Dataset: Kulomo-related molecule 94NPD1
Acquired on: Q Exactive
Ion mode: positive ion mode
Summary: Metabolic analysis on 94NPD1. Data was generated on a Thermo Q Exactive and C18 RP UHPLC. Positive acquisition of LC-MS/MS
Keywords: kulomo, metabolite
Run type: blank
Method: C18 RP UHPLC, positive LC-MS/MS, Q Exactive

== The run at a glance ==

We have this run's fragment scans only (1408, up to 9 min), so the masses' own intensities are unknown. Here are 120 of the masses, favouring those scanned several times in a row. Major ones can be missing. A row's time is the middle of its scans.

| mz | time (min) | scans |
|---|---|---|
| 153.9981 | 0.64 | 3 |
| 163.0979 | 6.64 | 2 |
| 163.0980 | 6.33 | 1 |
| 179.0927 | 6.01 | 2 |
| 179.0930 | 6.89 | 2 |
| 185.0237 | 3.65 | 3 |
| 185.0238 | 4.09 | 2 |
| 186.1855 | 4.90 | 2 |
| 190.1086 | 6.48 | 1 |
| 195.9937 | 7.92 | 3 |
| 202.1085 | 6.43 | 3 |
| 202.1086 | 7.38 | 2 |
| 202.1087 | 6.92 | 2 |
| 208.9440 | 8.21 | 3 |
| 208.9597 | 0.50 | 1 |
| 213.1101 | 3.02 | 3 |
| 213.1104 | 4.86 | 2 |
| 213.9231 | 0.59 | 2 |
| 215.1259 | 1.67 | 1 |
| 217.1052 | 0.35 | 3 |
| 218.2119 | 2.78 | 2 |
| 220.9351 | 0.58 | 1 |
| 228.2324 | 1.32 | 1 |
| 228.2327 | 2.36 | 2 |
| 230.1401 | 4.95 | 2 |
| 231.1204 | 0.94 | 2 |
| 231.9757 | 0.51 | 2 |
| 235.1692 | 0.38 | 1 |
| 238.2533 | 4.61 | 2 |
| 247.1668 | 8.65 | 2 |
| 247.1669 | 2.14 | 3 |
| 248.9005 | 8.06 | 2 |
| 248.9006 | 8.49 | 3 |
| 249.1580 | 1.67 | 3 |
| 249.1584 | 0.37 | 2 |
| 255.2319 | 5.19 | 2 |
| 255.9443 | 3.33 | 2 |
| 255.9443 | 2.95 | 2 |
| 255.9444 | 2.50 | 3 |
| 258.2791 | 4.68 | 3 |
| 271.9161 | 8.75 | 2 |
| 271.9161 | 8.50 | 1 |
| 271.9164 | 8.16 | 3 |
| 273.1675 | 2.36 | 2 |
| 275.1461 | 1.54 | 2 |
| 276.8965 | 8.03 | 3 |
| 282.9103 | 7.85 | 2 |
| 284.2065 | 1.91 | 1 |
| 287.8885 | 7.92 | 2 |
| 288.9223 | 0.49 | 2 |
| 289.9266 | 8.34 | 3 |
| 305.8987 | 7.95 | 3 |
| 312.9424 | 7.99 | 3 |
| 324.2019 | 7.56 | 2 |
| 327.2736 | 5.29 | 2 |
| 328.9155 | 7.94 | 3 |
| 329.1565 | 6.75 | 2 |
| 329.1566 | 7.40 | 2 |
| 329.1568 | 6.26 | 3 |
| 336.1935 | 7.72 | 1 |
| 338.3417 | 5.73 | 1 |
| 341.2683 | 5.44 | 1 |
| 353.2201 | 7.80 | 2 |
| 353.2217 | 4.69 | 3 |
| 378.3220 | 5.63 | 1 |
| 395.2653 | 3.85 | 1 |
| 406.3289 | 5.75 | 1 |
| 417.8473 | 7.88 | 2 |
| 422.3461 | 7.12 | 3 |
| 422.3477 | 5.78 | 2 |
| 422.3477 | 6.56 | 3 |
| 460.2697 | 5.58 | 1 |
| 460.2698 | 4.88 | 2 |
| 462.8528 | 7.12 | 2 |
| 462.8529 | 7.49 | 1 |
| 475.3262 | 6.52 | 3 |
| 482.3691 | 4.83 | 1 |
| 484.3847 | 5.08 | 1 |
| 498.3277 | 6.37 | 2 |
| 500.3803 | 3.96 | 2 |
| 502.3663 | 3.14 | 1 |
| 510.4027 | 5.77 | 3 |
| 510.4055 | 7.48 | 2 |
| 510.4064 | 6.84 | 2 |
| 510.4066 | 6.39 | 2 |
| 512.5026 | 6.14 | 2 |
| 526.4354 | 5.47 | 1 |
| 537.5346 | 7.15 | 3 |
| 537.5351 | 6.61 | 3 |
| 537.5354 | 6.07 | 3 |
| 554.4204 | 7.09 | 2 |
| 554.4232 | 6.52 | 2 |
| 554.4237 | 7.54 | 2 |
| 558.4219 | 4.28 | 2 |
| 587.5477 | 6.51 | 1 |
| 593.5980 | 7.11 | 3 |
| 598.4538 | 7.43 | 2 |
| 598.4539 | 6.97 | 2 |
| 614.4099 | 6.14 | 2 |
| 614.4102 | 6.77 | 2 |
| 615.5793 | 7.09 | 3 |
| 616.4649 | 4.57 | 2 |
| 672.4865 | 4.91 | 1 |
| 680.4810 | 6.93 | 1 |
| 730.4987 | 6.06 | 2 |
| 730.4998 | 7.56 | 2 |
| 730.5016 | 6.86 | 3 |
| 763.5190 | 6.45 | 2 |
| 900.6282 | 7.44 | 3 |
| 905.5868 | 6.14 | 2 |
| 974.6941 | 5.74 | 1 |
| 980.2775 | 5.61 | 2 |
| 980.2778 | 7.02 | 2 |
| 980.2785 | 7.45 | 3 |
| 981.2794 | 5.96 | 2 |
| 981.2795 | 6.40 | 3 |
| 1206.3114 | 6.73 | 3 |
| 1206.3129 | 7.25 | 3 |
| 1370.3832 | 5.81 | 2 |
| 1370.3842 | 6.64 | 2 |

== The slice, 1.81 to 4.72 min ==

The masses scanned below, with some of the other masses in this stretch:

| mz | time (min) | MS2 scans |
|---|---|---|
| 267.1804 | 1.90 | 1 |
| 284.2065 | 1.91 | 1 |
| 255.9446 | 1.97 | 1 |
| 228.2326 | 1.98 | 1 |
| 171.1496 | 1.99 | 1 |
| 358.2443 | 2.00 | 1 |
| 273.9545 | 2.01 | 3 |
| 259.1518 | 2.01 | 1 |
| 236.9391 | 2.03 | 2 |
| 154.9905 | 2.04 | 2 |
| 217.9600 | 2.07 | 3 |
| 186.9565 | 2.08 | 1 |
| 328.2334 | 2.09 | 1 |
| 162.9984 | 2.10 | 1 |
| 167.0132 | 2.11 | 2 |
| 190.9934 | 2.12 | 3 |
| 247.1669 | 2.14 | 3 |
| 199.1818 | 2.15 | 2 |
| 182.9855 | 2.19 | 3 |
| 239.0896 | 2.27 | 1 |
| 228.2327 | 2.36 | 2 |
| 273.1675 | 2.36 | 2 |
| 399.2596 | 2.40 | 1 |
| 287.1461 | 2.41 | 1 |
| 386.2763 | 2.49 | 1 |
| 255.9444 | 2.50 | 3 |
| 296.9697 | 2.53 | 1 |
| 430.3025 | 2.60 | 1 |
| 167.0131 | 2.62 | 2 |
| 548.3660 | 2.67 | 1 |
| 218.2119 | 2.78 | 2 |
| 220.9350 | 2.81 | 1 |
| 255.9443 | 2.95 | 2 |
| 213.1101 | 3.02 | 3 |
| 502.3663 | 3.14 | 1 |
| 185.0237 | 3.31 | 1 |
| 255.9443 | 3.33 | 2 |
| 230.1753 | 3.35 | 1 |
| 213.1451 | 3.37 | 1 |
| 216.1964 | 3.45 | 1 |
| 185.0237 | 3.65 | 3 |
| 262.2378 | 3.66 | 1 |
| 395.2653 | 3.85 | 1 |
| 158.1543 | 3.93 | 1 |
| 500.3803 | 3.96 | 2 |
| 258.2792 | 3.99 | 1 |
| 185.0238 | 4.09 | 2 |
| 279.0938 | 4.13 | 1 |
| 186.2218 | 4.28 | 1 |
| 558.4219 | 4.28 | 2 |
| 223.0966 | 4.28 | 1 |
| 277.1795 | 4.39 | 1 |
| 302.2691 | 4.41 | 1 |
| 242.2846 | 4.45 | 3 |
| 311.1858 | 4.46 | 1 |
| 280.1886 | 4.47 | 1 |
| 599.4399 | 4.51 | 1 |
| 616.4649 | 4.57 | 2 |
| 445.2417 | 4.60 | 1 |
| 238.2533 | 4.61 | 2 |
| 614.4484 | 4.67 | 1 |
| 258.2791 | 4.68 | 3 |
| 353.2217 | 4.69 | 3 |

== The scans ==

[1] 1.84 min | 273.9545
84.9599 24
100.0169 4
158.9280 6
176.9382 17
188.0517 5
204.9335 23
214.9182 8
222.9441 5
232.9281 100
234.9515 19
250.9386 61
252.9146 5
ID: Reads as inorganic or metal-containing ion. (p = 0.80)

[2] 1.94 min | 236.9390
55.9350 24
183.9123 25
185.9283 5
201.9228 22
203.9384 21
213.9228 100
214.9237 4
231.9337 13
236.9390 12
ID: Reads as inorganic or metal-containing ion. (p = 0.80)

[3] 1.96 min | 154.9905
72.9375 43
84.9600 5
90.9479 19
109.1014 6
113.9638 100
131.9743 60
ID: Reads as inorganic or metal-containing ion. (p = 0.80)

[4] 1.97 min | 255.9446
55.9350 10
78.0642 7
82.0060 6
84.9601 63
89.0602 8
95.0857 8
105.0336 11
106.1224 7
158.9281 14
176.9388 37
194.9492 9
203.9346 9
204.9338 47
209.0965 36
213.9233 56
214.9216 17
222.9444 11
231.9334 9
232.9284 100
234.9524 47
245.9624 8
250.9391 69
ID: Reads as inorganic or metal-containing ion. (p = 0.80)

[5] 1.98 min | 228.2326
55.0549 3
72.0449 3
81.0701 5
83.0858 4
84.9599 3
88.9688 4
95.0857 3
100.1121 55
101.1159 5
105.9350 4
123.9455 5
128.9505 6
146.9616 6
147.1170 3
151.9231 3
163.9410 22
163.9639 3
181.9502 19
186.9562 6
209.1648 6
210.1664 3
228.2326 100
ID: Tentative composition C14H30NO+. This spectrum alone may not be enough to confirm it.

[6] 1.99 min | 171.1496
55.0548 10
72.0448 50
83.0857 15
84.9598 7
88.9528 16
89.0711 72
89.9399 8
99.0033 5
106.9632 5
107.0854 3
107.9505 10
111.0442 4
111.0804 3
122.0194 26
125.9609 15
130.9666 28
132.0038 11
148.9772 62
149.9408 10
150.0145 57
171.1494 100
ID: Tentatively 3-Cyclohexyl-1,1-dimethylurea, CN(C)C(=O)NC1CCCCC1 or a related isomer (C9H18N2O, [M+H]+).

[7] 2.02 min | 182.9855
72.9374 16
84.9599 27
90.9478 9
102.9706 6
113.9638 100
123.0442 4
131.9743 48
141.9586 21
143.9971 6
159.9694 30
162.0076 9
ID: Reads as inorganic or metal-containing ion. (p = 0.80)

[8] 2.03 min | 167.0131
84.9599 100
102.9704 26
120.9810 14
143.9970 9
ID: Reads as inorganic or metal-containing ion. (p = 0.80)

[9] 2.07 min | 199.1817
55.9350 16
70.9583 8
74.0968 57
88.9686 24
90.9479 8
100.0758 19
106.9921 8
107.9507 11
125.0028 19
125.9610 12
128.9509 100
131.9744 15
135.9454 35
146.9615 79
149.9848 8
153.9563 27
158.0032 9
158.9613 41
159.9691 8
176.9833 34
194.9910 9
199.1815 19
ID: Likely formula C11H22N2O ([M+H]+, ion C11H23N2O+). Much of the strong signal is not assigned to this ion.

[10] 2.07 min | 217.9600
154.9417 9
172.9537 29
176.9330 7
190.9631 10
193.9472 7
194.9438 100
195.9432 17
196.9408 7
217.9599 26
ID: Reads as inorganic or metal-containing ion. (p = 0.80)

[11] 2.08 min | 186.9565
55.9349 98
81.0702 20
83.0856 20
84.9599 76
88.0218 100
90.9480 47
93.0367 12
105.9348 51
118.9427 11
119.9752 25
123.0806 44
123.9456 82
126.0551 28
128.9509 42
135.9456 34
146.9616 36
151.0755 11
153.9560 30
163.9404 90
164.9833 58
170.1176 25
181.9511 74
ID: Reads as inorganic or metal-containing ion. (p = 0.80)

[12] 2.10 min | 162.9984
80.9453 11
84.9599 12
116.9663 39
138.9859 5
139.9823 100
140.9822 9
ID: Reads as inorganic or metal-containing ion. (p = 0.80)

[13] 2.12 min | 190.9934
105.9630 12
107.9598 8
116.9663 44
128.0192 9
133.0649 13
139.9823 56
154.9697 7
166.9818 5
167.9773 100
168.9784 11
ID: Reads as inorganic or metal-containing ion. (p = 0.80)

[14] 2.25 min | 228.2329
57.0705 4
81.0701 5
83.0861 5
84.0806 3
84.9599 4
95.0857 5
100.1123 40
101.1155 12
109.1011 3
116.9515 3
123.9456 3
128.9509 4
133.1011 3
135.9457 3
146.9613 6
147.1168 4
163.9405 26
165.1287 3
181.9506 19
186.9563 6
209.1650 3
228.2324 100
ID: Tentative composition C14H30NO+.

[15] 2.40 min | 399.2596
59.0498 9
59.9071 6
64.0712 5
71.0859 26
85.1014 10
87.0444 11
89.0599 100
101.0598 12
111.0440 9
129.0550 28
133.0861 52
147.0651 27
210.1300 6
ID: Tentative composition C18H39O9+. (p = 0.54).
Peaks:
- 147.0651 C6H11O4+
- 133.0861 C6H13O3+
- 129.0550 C6H9O3+
- 111.0440 C6H7O2+
- 101.0598 C5H9O2+
- 89.0599 C4H9O2+
- 87.0444 C4H7O2+
- 85.1014 C6H13+
- 71.0859 C5H11+
- 59.0498 C3H7O+
Chance of each structure for C18H38O9 [M+H]+:
- CC(O)COC(C)COCCOCCOCCOCCOCCOCCO (in silico) (0.06)
- COCCOCCOCCOCCOCCOCCOCCOCCOC (0.06)
- not listed (0.88)

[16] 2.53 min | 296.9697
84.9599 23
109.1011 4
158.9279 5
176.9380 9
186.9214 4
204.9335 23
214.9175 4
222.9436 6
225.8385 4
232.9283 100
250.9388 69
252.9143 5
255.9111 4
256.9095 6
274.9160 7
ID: Reads as inorganic or metal-containing ion. (p = 0.80)

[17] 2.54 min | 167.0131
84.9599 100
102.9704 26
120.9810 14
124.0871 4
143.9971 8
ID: Reads as inorganic or metal-containing ion. (p = 0.80)

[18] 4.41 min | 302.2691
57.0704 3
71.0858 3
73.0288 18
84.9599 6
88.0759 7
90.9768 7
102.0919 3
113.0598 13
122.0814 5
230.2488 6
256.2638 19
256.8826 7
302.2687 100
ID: Ion formula C17H36NO3+; adduct and structure open. (p = 0.95).
Peaks:
- 302.2687 C17H36NO3+ (precursor)
- 256.2638 C16H34NO+ (CH2O2 lost)
- 230.2488 C14H32NO+ (C3H4O2 lost)
- 122.0814 C4H12NO3+
- 113.0598 C6H9O2+
- 102.0919 C5H12NO+
- 88.0759 C4H10NO+
- 73.0288 C3H5O2+
- 71.0858 C5H11+
- 57.0704 C4H9+

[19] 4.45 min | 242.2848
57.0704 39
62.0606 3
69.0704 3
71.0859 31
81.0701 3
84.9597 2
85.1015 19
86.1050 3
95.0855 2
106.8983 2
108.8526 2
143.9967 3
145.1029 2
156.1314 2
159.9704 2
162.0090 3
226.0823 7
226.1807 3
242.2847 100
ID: Ion formula C16H36N+; adduct and structure open. (p = 1.00). Class: Organonitrogen compounds.
Peaks:
- 242.2847 C16H36N+ (precursor)
- 85.1015 C6H13+
- 71.0859 C5H11+
- 69.0704 C5H9+
- 57.0704 C4H9+

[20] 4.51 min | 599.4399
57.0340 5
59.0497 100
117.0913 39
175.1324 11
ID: [M+H]+, C30H62O11, CC(O)COC(C)COC(C)COC(C)COC(C)COC(C)COC(C)COC(C)COC(C)COC(C)CO, PPG (10) [level 2]. Belongs to Organic oxygen compounds / Organooxygen compounds.
Peaks:
- 175.1324 C9H19O3+
- 117.0913 C6H13O2+
- 59.0497 C3H7O+
- 57.0340 C3H5O+

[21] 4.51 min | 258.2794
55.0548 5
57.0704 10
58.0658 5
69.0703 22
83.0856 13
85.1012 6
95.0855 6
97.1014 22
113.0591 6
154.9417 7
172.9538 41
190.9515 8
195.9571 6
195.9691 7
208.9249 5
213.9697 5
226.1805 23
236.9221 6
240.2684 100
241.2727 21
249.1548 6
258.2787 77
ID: Likely formula C16H35NO ([M+H]+, ion C16H36NO+). (p = 0.96).
Peaks:
- 258.2787 C16H36NO+ (precursor)
- 240.2684 C16H34N+ (H2O lost)
- 97.1014 C7H13+
- 95.0855 C7H11+
- 85.1012 C6H13+
- 83.0856 C6H11+
- 69.0703 C5H9+
- 58.0658 C3H8N+
- 57.0704 C4H9+
- 55.0548 C4H7+
Chance of each structure for C16H35NO [M+H]+:
- 1-aminohexadecan-2-ol, CCCCCCCCCCCCCCC(O)CN (0.23)
- not listed (0.77)

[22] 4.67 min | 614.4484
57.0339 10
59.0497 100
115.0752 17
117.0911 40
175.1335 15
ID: Likely formula C30H60O11 ([M+NH4]+, ion C30H64NO11+). (p = 0.96). Class: Organooxygen compounds.
Peaks:
- 175.1335 C9H19O3+
- 117.0911 C6H13O2+
- 115.0752 C6H11O2+
- 59.0497 C3H7O+
- 57.0339 C3H5O+
Chance of each structure for C30H60O11 [M+NH4]+:
- CC(O)COC(C)COC(C)COC(C)COC(C)COC(C)COC(C)COC(C)COC(C)COCC1CO1 (in silico) (0.16)
- CC(CO)OCC(C)OCC(C)OCC(C)OCC(C)OCC(C)OCC(C)OCC(C)OCC(C)OCC1CO1 (in silico) (0.06)
- not listed (0.78)

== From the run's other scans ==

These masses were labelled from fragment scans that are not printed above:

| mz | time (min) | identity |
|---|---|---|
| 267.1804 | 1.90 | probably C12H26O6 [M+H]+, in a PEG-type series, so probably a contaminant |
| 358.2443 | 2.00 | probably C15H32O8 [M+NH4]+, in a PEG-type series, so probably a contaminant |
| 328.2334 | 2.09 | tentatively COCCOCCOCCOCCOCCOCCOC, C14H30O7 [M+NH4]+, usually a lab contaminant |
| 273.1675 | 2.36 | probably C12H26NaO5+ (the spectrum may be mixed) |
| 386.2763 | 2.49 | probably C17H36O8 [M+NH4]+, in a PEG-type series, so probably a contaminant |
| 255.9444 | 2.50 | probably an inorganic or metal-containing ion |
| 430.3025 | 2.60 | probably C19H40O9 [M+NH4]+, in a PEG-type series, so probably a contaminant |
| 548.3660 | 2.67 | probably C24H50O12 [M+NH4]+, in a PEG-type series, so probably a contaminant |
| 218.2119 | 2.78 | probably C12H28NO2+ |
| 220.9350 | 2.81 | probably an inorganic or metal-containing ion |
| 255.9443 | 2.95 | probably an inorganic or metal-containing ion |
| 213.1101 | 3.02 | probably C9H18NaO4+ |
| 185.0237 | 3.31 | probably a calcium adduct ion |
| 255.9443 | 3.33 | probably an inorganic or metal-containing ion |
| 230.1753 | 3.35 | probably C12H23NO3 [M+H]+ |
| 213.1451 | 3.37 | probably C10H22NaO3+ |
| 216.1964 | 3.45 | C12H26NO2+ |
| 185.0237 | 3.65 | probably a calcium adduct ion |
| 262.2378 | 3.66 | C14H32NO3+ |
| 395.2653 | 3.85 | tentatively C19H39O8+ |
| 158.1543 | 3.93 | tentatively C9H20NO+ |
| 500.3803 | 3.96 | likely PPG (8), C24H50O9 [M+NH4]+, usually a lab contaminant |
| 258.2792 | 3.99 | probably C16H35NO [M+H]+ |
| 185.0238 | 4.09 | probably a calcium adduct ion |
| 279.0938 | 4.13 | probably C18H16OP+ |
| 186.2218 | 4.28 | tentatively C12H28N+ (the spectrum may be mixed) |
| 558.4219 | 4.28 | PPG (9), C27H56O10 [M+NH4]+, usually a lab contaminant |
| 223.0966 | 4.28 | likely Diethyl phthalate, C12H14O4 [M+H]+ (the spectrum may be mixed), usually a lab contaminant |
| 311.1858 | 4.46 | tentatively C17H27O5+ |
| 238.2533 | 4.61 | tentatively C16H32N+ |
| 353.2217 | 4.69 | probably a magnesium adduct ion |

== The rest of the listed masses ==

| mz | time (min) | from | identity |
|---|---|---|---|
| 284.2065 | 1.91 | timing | probably [M+NH4]+ of the molecule that gives 267.1804 (C12H26O6), in a PEG-type series, so probably a contaminant |
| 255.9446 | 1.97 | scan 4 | probably an inorganic or metal-containing ion |
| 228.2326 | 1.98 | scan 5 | tentatively C14H30NO+ |
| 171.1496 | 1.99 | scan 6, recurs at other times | tentatively 3-Cyclohexyl-1,1-dimethylurea or an isomer, C9H18N2O [M+H]+ (perhaps background, or a peak's tail) |
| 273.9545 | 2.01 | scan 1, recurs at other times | probably an inorganic or metal-containing ion (perhaps background, or a peak's tail) |
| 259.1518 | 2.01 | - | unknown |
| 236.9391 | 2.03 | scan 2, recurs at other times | probably an inorganic or metal-containing ion (perhaps background, or a peak's tail) |
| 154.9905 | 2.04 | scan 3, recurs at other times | probably an inorganic or metal-containing ion (perhaps background, or a peak's tail) |
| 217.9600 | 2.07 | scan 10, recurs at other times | probably an inorganic or metal-containing ion (perhaps background, or a peak's tail) |
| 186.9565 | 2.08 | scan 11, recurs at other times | probably an inorganic or metal-containing ion (perhaps background, or a peak's tail) |
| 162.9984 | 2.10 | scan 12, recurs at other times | probably an inorganic or metal-containing ion (perhaps background, or a peak's tail) |
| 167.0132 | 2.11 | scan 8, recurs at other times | probably an inorganic or metal-containing ion (perhaps background, or a peak's tail) |
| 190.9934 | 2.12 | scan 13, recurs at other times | probably an inorganic or metal-containing ion (perhaps background, or a peak's tail) |
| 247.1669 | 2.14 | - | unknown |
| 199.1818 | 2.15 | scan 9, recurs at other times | probably C11H22N2O [M+H]+ (the spectrum may be mixed) (perhaps background, or a peak's tail) |
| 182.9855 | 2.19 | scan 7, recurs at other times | probably an inorganic or metal-containing ion (perhaps background, or a peak's tail) |
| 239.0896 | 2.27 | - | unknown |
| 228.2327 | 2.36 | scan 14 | tentatively C14H30NO+ |
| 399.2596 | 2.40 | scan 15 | tentatively C18H39O9+, in a PEG-type series, so probably a contaminant |
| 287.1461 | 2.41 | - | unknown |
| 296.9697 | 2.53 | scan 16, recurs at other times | probably an inorganic or metal-containing ion (perhaps background, or a peak's tail) |
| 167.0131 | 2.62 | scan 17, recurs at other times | probably an inorganic or metal-containing ion (perhaps background, or a peak's tail) |
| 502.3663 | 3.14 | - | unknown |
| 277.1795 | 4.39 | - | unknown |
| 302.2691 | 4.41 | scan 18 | C17H36NO3+ |
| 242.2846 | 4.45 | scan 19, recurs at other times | C16H36N+ (perhaps background, or a peak's tail) |
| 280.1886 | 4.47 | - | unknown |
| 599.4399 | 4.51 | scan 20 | putatively PPG (10), C30H62O11 [M+H]+, usually a lab contaminant |
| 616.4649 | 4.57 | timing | probably [M+NH4]+ of the molecule that gives 599.4399 (putatively PPG (10)), usually a lab contaminant |
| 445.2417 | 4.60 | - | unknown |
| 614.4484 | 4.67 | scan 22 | probably C30H60O11 [M+NH4]+ |
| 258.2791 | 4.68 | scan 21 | probably C16H35NO [M+H]+ |

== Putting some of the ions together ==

- At 1.90 min, 2 masses probably come from one molecule, C12H26O6, in a PEG-type series, so probably a contaminant: 267.1804 [M+H]+ and 284.2065 [M+NH4]+.
- At 4.51 min, 2 masses probably come from one molecule, putatively PPG (10) (C30H62O11), usually a lab contaminant: 599.4399 [M+H]+ and 616.4649 [M+NH4]+.